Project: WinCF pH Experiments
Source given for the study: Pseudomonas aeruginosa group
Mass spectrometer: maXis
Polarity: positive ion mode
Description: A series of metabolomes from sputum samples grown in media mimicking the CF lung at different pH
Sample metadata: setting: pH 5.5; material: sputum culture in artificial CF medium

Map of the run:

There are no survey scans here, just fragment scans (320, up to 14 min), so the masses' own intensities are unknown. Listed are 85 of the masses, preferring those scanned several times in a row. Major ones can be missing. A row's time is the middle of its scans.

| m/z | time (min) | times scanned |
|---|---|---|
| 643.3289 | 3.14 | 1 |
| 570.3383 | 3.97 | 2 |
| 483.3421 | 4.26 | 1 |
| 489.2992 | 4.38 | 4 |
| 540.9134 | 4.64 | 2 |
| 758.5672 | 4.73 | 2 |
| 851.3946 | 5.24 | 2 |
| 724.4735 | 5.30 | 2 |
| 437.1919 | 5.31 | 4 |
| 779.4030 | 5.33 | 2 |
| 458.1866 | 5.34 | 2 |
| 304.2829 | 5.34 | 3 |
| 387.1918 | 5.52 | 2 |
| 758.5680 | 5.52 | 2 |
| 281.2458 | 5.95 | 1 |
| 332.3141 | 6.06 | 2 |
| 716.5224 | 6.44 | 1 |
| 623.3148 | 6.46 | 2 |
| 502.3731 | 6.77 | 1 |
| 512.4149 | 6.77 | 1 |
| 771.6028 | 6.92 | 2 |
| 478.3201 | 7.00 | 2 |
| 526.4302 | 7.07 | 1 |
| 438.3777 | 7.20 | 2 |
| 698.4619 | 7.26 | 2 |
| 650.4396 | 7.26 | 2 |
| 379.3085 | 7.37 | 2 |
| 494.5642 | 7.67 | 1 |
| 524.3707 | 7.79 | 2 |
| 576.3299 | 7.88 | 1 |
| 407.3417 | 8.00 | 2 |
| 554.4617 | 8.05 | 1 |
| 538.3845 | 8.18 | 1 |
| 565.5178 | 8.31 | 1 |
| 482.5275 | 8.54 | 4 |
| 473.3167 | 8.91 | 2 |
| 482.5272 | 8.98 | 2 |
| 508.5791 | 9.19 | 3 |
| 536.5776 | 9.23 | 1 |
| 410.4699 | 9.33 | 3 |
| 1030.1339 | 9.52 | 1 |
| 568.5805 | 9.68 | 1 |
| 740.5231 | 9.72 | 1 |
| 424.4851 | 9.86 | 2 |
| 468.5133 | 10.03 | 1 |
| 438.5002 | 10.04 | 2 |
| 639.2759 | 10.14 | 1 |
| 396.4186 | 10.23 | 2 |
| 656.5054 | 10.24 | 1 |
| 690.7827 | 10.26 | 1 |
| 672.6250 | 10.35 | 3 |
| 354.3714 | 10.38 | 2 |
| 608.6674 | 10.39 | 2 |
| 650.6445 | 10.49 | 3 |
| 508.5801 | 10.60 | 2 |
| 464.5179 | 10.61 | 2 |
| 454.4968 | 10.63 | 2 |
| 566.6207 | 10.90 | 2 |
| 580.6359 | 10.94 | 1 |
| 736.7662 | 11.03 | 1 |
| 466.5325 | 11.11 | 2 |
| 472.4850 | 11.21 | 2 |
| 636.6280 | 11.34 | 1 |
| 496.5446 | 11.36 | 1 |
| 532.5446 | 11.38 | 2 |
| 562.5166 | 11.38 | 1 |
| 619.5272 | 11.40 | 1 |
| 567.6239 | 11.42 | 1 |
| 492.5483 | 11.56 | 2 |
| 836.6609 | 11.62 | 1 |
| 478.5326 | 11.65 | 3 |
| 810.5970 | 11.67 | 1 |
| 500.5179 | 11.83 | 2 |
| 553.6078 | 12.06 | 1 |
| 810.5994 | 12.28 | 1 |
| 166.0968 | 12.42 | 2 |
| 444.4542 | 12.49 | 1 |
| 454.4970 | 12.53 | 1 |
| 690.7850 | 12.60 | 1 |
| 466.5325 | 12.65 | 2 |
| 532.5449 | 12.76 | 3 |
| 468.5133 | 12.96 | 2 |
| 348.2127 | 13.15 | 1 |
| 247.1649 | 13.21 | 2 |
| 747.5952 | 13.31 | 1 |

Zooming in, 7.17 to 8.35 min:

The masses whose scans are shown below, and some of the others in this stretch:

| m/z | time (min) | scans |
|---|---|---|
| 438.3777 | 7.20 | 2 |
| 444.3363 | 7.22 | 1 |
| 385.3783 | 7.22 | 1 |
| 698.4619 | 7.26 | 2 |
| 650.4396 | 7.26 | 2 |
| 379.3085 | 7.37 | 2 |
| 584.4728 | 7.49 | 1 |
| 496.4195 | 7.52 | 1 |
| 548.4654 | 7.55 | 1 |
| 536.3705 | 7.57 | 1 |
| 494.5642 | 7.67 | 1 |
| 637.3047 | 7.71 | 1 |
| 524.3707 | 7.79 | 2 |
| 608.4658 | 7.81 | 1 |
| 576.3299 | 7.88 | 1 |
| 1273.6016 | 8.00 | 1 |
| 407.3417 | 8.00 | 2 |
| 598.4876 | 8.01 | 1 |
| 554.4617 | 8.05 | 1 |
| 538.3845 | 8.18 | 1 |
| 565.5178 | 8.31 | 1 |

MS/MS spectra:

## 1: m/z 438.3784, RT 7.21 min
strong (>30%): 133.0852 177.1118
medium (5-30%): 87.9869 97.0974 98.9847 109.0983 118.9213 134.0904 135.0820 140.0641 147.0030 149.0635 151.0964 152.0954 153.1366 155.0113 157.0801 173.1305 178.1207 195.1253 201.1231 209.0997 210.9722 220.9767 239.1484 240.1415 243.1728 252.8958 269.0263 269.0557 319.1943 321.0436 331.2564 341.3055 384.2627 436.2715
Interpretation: Tentative composition C23H52NO6+. The call may need more than this one scan.

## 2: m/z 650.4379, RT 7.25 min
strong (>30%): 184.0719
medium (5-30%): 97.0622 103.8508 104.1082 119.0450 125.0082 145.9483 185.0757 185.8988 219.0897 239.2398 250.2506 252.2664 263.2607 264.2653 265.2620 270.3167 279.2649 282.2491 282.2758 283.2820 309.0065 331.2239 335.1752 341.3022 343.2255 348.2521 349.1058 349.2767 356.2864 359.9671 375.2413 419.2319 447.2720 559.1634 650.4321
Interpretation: Tentatively the lipid PC 25:1;O (C33H64NO9P, [M+H]+). This scan alone may not settle the call. Confidence 0.67.
Annotated peaks:
270.3167: C18H40N+
335.1752: C19H28O3P+
348.2521: C21H34NO3+
349.2767: C25H35N+•
447.2720: C19H44O9P+
650.4321: C33H65NO9P+ (precursor)

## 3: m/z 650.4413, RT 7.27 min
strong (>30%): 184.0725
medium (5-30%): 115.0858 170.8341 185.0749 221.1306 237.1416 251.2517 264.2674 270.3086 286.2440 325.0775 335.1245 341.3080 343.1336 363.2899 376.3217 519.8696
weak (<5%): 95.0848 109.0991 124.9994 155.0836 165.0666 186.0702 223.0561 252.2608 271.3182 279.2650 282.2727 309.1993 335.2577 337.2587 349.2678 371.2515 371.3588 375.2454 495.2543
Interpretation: Tentatively the lipid PC 25:1;O (C33H64NO9P, [M+H]+). Confidence 0.64.
Annotated peaks:
95.0848: C7H11+
124.9994: C2H6O4P+
155.0836: C5H16O3P+
165.0666: C6H14O3P+
221.1306: C10H22O3P+
264.2674: C18H34N+
335.1245: C14H24O7P+
335.2577: C21H35O3+
337.2587: C17H37O6+
363.2899: C23H39O3+
376.3217: C24H42NO2+

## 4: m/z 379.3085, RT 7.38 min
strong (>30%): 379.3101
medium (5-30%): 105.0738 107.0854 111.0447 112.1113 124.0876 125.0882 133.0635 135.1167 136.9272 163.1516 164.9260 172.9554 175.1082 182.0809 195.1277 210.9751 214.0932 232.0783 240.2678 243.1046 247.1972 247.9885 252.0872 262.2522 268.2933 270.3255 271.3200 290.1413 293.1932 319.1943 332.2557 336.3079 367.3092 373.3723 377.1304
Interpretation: Tentative composition C24H40N2Na+.

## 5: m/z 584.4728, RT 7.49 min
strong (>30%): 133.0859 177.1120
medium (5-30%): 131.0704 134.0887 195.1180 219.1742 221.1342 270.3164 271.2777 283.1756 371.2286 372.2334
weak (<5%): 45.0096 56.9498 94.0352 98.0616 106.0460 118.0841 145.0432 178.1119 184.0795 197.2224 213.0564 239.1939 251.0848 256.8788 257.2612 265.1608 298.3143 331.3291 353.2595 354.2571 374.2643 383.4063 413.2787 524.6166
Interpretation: [M+NH4]+ of C30H62O9; a weak lead is CCCCCCCCCCCCCCOCCOCCOCCOCCOCCOCCOCCOCCO or something close to it. Confidence 0.69. Class: Organooxygen compounds.
Annotated peaks:
131.0704: C6H11O3+
133.0859: C6H13O3+
177.1120: C8H17O4+
219.1742: C15H23O+
270.3164: C18H40N+
283.1756: C12H27O7+
371.2286: C16H35O9+

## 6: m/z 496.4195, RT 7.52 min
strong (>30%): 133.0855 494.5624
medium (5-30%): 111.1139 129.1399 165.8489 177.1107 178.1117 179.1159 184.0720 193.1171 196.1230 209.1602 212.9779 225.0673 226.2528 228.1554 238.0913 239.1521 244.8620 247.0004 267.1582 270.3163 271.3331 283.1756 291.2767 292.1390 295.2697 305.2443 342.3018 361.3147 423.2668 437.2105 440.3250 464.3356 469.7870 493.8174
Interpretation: Tentative composition C26H58NO7+.

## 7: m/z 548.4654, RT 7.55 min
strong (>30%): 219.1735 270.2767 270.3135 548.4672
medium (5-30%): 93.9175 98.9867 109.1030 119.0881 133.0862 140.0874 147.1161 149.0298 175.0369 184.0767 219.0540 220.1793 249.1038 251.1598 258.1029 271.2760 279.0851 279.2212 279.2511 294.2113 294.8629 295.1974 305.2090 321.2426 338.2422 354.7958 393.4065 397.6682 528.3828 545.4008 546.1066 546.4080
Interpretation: Tentative composition C34H62NO4+. This scan alone may not settle the call.

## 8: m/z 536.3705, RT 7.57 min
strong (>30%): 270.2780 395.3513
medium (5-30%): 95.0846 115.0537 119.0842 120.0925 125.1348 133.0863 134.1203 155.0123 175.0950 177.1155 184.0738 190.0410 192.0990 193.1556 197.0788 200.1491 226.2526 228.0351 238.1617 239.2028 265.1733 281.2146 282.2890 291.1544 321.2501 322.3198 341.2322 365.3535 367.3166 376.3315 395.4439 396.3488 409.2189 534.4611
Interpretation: Tentative composition C27H55NO7P+.

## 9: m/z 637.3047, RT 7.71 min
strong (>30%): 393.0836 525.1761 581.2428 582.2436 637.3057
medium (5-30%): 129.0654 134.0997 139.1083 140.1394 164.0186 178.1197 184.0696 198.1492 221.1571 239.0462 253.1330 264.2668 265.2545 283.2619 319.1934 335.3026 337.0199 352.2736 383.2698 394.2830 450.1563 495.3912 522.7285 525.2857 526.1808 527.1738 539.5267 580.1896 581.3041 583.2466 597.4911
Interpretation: Precursor loses C4H8 to 581.2428. Small ions: 129.0654 C5H9N2O2+.

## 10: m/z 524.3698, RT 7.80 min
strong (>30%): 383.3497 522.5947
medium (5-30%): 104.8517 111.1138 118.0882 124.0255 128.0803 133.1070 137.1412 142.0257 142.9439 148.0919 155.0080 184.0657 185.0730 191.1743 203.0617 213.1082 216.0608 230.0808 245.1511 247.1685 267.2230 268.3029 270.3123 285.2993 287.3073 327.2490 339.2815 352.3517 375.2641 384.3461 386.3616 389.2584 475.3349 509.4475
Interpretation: lysophosphatidylethanolamine; LPE 21:0; C26H54NO7P; [M+H]+.
Annotated peaks:
142.0257: C2H9NO4P+
247.1685: C16H23O2+
375.2641: C20H40O4P+
383.3497: C24H47O3+
384.3461: C23H46NO3+
386.3616: C23H48NO3+

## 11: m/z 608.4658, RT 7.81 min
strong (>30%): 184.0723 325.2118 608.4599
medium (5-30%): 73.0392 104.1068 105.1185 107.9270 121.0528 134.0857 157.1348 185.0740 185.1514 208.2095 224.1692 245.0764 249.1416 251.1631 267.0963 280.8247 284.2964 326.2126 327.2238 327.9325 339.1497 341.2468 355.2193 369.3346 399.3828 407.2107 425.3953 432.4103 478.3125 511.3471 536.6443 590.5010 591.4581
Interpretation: Fragments are those of a lysophosphatidylcholine. Mass fits LPC 24:0, C32H66NO7P, as [M+H]+.
Annotated peaks:
104.1068: C5H14NO+
251.1631: C15H23O3+
284.2964: C18H38NO+
325.2118: C15H34O5P+
341.2468: C16H38O5P+
369.3346: C23H45O3+
399.3828: C25H51O3+
608.4599: C32H67NO7P+ (precursor)

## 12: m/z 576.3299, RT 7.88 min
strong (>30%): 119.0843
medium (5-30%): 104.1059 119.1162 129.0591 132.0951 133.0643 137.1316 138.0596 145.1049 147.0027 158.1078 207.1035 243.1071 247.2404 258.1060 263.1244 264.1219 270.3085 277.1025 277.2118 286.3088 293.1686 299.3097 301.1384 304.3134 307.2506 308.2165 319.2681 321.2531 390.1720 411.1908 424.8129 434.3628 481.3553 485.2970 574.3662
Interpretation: Small ions: 137.1316 C10H17+, 104.1059 C5H14NO+.

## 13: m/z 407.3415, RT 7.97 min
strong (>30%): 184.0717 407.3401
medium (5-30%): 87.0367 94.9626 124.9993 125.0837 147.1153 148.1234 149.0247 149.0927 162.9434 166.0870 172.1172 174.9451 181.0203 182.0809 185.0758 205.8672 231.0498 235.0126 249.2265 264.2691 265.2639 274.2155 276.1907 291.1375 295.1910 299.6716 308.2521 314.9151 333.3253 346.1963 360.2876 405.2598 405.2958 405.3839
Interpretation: Small ions: 166.0870 C9H12NO2+.

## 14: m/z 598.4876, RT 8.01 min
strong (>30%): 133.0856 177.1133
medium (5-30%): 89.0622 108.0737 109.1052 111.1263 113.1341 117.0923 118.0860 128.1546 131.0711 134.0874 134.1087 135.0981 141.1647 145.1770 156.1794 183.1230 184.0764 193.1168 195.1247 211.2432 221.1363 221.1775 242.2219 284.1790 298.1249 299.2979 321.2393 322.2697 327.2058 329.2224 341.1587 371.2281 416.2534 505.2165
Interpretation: Small ions: 131.0711 C6H11O3+, 118.0860 C5H12NO2+.

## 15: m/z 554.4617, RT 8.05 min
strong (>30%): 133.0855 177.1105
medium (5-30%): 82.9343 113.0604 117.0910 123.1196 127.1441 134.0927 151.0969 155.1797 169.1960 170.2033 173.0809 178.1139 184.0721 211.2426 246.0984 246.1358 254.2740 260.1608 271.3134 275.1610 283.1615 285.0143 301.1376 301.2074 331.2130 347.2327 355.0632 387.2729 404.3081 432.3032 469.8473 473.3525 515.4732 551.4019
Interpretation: Small ions: 169.1960 C12H25+, 155.1797 C11H23+, 113.0604 C6H9O2+.

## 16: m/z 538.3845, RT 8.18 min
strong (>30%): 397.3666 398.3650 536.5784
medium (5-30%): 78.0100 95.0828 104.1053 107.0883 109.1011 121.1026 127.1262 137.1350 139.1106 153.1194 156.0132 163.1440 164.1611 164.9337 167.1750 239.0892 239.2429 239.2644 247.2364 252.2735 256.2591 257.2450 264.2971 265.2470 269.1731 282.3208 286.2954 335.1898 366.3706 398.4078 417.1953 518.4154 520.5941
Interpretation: Tentative composition C27H57NO7P+. This scan alone may not settle the call. Much of the strong signal is not assigned to this ion.

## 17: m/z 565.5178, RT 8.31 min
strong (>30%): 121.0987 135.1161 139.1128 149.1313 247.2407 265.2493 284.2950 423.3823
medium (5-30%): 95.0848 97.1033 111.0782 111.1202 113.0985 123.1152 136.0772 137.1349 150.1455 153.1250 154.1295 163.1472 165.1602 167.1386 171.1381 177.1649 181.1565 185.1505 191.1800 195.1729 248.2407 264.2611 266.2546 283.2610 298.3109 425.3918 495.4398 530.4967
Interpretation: Small ions: 163.1472 C12H19+, 135.1161 C10H15+, 95.0848 C7H11+.

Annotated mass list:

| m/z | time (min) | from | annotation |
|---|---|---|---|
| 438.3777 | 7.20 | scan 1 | tentatively C23H52NO6+ |
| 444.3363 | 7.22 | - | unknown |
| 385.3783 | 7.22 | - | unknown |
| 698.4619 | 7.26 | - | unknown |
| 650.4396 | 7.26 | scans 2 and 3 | tentatively PC 25:1;O, C33H64NO9P [M+H]+ |
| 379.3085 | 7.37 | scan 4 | tentatively C24H40N2Na+ |
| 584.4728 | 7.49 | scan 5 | tentatively CCCCCCCCCCCCCCOCCOCCOCCOCCOCCOCCOCCOCCO or an isomer, C30H62O9 [M+NH4]+, usually a lab contaminant |
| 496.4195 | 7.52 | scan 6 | tentatively C26H58NO7+ |
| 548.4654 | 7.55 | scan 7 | tentatively C34H62NO4+ |
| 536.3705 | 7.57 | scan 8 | tentatively C27H55NO7P+ |
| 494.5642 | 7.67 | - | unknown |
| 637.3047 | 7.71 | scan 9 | unknown |
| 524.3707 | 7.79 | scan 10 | LPE 21:0, C26H54NO7P [M+H]+ |
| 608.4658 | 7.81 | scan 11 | LPC 24:0, C32H66NO7P [M+H]+ |
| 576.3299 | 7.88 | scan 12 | unknown |
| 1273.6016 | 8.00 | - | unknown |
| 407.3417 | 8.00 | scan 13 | unknown |
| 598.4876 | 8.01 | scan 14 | unknown |
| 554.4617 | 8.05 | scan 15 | unknown |
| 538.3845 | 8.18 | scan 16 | tentatively C27H57NO7P+ (the spectrum may be mixed) |
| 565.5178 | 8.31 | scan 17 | unknown |